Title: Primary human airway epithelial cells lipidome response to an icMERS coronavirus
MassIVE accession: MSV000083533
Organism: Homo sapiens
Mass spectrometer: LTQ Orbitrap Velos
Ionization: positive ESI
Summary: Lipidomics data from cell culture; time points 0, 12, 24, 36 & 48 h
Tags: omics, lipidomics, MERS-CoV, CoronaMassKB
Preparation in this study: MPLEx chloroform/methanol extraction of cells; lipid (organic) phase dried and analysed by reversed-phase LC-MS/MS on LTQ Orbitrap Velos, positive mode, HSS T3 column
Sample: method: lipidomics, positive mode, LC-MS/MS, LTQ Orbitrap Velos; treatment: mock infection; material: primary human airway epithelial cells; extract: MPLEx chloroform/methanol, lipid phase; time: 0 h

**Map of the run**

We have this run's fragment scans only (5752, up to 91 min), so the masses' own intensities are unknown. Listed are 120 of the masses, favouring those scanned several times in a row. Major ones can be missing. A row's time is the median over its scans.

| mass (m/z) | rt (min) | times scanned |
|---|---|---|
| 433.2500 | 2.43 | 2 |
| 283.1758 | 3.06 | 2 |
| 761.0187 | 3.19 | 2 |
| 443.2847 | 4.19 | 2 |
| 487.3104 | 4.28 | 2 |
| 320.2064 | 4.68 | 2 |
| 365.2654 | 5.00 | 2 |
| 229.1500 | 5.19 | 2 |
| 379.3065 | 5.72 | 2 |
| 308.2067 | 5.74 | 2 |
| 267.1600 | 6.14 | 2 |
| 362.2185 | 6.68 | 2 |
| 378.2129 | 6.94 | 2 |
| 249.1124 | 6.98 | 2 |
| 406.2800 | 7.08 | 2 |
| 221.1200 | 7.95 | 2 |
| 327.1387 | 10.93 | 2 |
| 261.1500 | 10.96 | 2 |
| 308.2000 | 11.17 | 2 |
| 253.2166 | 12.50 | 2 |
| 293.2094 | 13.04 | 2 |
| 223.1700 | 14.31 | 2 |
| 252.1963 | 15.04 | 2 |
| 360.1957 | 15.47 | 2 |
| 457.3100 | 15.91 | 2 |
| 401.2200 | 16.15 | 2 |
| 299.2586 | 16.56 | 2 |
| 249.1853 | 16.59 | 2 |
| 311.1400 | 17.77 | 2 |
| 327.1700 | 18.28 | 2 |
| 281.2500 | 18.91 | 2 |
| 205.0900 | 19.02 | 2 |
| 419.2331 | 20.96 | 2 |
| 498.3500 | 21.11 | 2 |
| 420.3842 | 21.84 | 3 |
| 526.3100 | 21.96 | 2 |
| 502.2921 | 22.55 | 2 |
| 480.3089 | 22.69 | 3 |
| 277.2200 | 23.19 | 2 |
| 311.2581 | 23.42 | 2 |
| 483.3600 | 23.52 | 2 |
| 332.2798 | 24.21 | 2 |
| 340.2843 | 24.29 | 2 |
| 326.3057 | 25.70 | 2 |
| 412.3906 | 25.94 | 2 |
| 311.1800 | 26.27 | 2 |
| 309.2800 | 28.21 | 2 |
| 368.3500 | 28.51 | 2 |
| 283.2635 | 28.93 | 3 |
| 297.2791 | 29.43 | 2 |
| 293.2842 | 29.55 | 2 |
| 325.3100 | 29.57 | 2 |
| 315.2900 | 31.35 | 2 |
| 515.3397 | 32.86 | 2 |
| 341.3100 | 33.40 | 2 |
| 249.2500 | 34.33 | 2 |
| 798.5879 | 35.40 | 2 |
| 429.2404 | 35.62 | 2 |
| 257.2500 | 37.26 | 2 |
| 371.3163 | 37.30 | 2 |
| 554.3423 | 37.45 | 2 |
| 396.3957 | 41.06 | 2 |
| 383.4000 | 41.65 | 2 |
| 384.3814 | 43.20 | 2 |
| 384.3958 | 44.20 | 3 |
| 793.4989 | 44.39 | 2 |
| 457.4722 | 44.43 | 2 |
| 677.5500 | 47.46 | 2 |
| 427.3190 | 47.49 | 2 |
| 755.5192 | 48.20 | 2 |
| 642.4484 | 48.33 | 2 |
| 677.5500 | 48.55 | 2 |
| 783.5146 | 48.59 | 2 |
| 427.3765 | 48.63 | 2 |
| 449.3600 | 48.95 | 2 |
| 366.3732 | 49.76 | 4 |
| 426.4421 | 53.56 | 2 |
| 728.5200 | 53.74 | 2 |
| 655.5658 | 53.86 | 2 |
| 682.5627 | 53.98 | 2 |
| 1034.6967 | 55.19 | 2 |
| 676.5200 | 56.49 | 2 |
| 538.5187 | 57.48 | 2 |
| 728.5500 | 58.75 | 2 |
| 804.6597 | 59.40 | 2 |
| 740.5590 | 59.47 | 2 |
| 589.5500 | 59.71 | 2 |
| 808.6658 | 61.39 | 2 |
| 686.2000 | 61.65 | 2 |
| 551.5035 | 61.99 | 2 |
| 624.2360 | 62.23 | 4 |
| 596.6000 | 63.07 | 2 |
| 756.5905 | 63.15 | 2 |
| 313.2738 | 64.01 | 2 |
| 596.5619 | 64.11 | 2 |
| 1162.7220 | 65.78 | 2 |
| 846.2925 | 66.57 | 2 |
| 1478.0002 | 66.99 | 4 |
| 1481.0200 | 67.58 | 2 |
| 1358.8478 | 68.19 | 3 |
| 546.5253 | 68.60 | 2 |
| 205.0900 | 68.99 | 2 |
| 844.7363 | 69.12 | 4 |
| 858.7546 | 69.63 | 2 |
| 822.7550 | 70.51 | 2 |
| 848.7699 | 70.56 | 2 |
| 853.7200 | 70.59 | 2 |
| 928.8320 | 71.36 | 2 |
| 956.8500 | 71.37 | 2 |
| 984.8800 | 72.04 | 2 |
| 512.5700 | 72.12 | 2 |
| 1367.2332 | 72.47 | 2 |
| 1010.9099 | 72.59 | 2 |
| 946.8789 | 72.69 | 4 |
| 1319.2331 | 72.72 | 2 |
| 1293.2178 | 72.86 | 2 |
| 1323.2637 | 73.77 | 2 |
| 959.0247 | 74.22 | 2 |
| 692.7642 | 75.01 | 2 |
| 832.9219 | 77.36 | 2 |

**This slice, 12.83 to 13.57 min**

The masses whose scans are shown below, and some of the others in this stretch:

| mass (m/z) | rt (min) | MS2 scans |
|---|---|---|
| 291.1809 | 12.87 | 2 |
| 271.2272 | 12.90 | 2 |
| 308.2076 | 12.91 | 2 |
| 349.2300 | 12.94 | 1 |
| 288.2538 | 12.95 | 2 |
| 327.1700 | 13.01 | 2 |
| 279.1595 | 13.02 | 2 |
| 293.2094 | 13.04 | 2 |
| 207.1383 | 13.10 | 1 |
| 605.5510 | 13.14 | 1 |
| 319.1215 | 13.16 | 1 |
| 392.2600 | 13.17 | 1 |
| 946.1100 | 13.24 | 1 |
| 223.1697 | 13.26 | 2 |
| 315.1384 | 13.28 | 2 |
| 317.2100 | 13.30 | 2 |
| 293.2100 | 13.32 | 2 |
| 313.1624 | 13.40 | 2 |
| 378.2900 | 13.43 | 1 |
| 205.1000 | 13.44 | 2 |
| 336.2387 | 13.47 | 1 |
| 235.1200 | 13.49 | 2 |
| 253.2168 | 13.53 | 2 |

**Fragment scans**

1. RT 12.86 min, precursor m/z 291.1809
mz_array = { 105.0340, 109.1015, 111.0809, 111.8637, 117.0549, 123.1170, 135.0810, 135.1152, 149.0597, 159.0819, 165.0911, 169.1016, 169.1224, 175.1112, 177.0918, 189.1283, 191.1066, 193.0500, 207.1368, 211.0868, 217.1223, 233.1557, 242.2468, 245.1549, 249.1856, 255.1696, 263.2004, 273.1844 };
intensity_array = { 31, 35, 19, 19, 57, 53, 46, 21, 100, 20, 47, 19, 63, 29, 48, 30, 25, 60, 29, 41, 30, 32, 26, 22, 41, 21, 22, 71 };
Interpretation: Fragments with one fitting formula: 123.1170 C9H15+, 117.0549 C5H9O3+, 111.0809 C7H11O+, 109.1015 C8H13+.

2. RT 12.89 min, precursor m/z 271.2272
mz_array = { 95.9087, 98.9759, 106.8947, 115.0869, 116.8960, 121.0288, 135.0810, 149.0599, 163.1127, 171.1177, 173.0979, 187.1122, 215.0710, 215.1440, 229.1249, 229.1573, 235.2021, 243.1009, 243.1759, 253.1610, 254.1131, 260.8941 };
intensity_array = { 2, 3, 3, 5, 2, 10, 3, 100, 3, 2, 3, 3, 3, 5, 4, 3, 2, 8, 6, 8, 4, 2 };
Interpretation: Ion formula C16H31O3+; adduct and structure open. This ion alone may not settle the call.

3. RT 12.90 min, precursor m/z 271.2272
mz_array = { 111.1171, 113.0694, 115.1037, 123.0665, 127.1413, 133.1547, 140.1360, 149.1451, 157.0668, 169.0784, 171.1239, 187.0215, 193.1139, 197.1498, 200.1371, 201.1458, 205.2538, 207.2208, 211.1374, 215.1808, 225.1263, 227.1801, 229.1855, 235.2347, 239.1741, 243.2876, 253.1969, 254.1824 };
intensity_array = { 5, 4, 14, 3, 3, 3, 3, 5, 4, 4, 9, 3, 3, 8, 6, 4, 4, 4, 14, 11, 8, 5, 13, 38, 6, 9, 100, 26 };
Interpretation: Ion formula probably C16H31O3+. This ion alone may not settle the call. Some main peaks are unassigned, so the spectrum may be mixed.

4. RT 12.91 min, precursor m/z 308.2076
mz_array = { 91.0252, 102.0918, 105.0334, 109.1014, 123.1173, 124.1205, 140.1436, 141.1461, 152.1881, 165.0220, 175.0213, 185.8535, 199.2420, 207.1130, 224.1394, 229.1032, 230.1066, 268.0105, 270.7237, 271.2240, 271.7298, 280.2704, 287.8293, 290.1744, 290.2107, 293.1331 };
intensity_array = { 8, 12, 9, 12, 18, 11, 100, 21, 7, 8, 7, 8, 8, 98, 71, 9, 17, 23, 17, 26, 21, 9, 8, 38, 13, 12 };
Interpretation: Fragments with one fitting formula: 140.1436 C9H18N+, 102.0918 C5H12NO+.

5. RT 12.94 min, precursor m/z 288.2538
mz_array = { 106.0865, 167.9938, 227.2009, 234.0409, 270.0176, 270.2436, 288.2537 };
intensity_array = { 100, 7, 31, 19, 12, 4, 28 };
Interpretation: [M+H]+ of C16H33NO3; a weak lead is Lauryl diethanolamide, CCCCCCCCCCCC(=O)N(CCO)CCO or something close to it. (p = 0.63). Likely class: Fatty Acyls.
Annotated peaks:
- 288.2537 = C16H34NO3+ precursor
- 227.2009 = C14H27O2+ (loss of C2H7NO)
- 106.0865 = C4H12NO2+

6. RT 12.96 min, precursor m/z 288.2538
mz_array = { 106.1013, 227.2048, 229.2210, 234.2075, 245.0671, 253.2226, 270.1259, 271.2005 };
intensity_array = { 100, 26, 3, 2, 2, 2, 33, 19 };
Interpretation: Ion formula probably C16H34NO3+. Some main peaks are unassigned, so the spectrum may be mixed.

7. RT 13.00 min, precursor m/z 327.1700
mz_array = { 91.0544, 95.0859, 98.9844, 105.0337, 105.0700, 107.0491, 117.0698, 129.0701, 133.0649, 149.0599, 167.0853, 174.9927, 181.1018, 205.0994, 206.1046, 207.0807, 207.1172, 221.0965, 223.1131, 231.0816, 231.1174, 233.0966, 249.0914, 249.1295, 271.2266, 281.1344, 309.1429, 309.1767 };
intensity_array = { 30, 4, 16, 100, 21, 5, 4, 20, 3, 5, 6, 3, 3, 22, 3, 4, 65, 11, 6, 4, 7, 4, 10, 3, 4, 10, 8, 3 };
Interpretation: Ion formula probably C19H23N2O3+. (p = 0.88).
Annotated peaks:
- 249.0914 = C17H13O2+
- 233.0966 = C17H13O+
- 231.1174 = C18H15+
- 223.1131 = C16H15O+
- 221.0965 = C16H13O+
- 207.1172 = C16H15+
- 167.0853 = C13H11+
- 149.0599 = C9H9O2+
- 129.0701 = C10H9+
- 107.0491 = C7H7O+
- 105.0700 = C8H9+
- 105.0337 = C7H5O+
- 91.0544 = C7H7+

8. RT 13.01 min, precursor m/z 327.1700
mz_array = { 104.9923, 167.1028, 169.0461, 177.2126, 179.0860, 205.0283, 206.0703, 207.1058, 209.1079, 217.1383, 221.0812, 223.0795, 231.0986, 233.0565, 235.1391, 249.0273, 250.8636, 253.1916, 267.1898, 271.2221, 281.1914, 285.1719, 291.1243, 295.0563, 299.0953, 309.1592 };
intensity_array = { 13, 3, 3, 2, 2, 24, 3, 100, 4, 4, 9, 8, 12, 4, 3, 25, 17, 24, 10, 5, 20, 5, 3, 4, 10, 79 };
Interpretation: Ion formula probably C19H23N2O3+. (p = 0.80).
Annotated peaks:
- 309.1592 = C19H21N2O2+ (loss of H2O)
- 207.1058 = C15H13N+•

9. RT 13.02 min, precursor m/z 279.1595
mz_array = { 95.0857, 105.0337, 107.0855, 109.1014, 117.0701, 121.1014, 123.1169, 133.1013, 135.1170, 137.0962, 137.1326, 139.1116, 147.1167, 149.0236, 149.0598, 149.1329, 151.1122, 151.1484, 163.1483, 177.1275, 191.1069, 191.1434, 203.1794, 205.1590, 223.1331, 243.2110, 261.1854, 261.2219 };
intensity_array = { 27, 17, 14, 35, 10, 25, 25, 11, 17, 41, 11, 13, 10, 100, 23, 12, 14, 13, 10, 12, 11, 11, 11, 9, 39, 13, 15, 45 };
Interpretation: Ion C16H23O4+, likely [M+H]+ of C16H22O4; structure open. (p = 0.96).
Possible structures for C16H22O4 [M+H]+ (probability):
- Dibutyl phthalate, CCCCOC(=O)c1ccccc1C(=O)OCCCC, p=0.19
- Diisobutyl phthalate, CC(C)COC(=O)c1ccccc1C(=O)OCC(C)C, p=0.12
- other, p=0.69
Annotated peaks:
- 223.1331 = C13H19O3+ (loss of C3H4O)
- 205.1590 = C14H21O+ (loss of C2H2O3)
- 191.1434 = C13H19O+ (loss of C3H4O3)
- 191.1069 = C12H15O2+ (loss of C4H8O2)
- 177.1275 = C12H17O+
- 163.1483 = C12H19+
- 151.1484 = C11H19+
- 151.1122 = C10H15O+
- 149.1329 = C11H17+
- 149.0598 = C9H9O2+
- 149.0236 = C8H5O3+
- 147.1167 = C11H15+
- 139.1116 = C9H15O+
- 137.1326 = C10H17+
- 137.0962 = C9H13O+
- 135.1170 = C10H15+
- 133.1013 = C10H13+
- 123.1169 = C9H15+
- 121.1014 = C9H13+
- 117.0701 = C9H9+
- 109.1014 = C8H13+
- 107.0855 = C8H11+
- 105.0337 = C7H5O+
- 95.0857 = C7H11+

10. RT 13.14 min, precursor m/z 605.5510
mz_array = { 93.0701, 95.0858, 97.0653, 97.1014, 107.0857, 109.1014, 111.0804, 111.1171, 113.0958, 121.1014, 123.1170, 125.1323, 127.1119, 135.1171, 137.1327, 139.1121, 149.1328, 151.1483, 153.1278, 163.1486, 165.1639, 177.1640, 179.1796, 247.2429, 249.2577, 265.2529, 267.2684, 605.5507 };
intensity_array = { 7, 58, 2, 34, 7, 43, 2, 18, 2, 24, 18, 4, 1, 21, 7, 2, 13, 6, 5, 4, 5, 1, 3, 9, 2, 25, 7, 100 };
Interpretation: Ion C39H73O4+, likely [M+H-H2O]+ of C39H74O5; structure open. (p = 0.95). Likely class: Glycerolipids.
Annotated peaks:
- 605.5507 = C39H73O4+ precursor
- 267.2684 = C18H35O+
- 265.2529 = C18H33O+
- 247.2429 = C18H31+
- 179.1796 = C13H23+
- 165.1639 = C12H21+
- 163.1486 = C12H19+
- 153.1278 = C10H17O+
- 151.1483 = C11H19+
- 149.1328 = C11H17+
- 137.1327 = C10H17+
- 135.1171 = C10H15+
- 125.1323 = C9H17+
- 123.1170 = C9H15+
- 121.1014 = C9H13+
- 111.1171 = C8H15+
- 109.1014 = C8H13+
- 107.0857 = C8H11+
- 97.1014 = C7H13+
- 95.0858 = C7H11+
- 93.0701 = C7H9+

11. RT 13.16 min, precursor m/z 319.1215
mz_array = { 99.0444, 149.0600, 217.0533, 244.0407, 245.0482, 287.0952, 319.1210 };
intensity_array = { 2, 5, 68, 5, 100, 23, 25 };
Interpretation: Ranked ion formulas (unconfirmed): C17H20ClN2O2+ 0.52; C14H23O6S+ 0.27. Top candidate: [M+H]+ of C17H19ClN2O2. If C17H20ClN2O2+: fragment formulas: 287.0952 C16H16ClN2O+, 245.0482 C13H10ClN2O+, 217.0533 C12H10ClN2+, 149.0600 C9H9O2+. Losses from the precursor: CH4O to 287.0952.

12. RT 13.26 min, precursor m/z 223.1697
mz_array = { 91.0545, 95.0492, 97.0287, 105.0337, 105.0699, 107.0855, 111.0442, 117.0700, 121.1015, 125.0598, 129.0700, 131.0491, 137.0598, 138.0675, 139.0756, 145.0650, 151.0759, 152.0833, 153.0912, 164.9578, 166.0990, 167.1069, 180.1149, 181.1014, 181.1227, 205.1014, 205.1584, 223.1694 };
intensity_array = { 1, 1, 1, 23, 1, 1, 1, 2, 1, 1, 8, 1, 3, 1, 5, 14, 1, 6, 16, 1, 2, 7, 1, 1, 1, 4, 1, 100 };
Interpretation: Ion formula probably C14H23O2+. This spectrum alone may not be enough to confirm it. (p = 0.74).
Annotated peaks:
- 223.1694 = C14H23O2+ precursor
- 181.1227 = C11H17O2+ (loss of C3H6)
- 167.1069 = C10H15O2+ (loss of C4H8)
- 153.0912 = C9H13O2+ (loss of C5H10)
- 152.0833 = C9H12O2+•
- 139.0756 = C8H11O2+ (loss of C6H12)
- 137.0598 = C8H9O2+ (loss of C6H14)
- 121.1015 = C9H13+
- 117.0700 = C9H9+
- 111.0442 = C6H7O2+
- 105.0699 = C8H9+
- 105.0337 = C7H5O+
- 97.0287 = C5H5O2+
- 95.0492 = C6H7O+
- 91.0545 = C7H7+

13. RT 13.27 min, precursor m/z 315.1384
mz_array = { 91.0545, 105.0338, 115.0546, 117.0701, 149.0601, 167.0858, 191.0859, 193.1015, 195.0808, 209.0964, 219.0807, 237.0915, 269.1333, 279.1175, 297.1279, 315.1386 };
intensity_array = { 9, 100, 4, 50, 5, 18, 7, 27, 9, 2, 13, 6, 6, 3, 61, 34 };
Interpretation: Ion formula C22H19O2+; adduct and structure open. (p = 1.00).
Annotated peaks:
- 315.1386 = C22H19O2+ precursor
- 297.1279 = C22H17O+ (loss of H2O)
- 269.1333 = C21H17+ (loss of CH2O2)
- 237.0915 = C16H13O2+ (loss of C6H6)
- 219.0807 = C16H11O+ (loss of C6H8O)
- 195.0808 = C14H11O+
- 193.1015 = C15H13+
- 191.0859 = C15H11+
- 167.0858 = C13H11+
- 149.0601 = C9H9O2+
- 117.0701 = C9H9+
- 105.0338 = C7H5O+
- 91.0545 = C7H7+

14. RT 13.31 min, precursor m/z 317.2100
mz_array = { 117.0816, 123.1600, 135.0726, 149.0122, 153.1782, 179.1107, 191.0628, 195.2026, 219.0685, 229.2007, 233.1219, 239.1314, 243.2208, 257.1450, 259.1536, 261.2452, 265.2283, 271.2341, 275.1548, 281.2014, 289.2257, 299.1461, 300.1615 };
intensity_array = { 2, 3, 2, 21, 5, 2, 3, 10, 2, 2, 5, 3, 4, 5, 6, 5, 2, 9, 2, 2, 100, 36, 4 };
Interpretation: Ion formula C20H29O3+; adduct and structure open. This scan alone may not settle the call. Some main peaks are unassigned, so the spectrum may be mixed.

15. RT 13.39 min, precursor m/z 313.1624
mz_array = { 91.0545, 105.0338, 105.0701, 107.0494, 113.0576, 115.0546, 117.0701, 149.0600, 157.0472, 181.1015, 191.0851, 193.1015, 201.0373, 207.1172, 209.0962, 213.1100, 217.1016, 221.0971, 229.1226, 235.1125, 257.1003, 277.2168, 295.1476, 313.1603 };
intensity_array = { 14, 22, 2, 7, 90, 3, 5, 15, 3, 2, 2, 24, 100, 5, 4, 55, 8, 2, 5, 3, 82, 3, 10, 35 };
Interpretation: Ion formula probably C14H26NaO6+. This spectrum alone may not be enough to confirm it. (p = 0.62).
Annotated peaks:
- 313.1603 = C14H26NaO6+ precursor
- 257.1003 = C10H18NaO6+ (loss of C4H8)
- 213.1100 = C9H18NaO4+
- 201.0373 = C6H10NaO6+
- 149.0600 = C9H9O2+
- 117.0701 = C9H9+
- 113.0576 = C4H10NaO2+
- 107.0494 = C7H7O+
- 105.0338 = C7H5O+
- 91.0545 = C7H7+

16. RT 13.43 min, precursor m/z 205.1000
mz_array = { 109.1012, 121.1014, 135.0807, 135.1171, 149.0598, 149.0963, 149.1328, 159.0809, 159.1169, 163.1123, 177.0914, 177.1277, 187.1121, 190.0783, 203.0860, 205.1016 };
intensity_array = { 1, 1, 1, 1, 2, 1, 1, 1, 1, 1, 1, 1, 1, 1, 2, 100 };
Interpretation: Fragments with one fitting formula: 109.1012 C8H13+.

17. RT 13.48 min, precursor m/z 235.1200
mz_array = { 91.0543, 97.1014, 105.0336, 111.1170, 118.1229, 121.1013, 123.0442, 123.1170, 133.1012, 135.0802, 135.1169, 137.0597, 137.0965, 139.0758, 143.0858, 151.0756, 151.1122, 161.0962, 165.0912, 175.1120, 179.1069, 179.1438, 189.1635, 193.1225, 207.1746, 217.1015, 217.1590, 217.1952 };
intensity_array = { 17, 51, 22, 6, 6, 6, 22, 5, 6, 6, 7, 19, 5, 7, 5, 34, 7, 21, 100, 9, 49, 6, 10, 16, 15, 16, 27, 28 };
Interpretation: Fragments with one fitting formula: 133.1012 C10H13+, 118.1229 C6H16NO+, 111.1170 C8H15+, 97.1014 C7H13+, 91.0543 C7H7+. Commonly read as 91.0543 (benzyl or tropylium), though other structures fit.

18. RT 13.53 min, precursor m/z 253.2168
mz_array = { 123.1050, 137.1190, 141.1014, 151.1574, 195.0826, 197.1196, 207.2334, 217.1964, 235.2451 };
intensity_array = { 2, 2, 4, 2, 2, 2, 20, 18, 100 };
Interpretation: Ion formula C16H29O2+; adduct and structure open. This scan alone may not settle the call. Some main peaks are unassigned, so the spectrum may be mixed.

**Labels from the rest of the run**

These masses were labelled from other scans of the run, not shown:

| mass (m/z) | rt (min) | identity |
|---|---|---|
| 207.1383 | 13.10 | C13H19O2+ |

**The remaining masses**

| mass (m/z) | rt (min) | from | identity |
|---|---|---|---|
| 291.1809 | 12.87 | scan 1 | unassigned |
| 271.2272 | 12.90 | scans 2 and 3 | probably C16H31O3+ |
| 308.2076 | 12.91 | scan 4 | unassigned |
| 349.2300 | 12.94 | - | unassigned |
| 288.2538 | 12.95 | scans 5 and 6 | tentatively Lauryl diethanolamide or an isomer, C16H33NO3 [M+H]+, usually a lab contaminant |
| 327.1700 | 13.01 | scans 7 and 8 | tentatively C19H23N2O3+ |
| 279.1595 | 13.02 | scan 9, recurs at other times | probably C16H22O4 [M+H]+ (perhaps background, or a peak's tail) |
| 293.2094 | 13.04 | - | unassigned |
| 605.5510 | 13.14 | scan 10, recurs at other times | probably C39H74O5 [M+H-H2O]+ (perhaps background, or a peak's tail) |
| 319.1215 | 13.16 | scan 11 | unassigned |
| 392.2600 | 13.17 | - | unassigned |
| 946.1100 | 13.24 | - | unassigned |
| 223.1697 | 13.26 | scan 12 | tentatively C14H23O2+ |
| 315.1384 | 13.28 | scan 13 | C22H19O2+ |
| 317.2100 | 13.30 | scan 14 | probably C20H29O3+ (the spectrum may be mixed) |
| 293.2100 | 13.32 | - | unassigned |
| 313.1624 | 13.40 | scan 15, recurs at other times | tentatively C14H26NaO6+ (perhaps background, or a peak's tail) |
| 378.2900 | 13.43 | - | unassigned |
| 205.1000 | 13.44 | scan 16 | unassigned |
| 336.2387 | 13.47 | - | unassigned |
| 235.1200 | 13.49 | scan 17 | unassigned |
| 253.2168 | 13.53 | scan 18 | probably C16H29O2+ (the spectrum may be mixed) |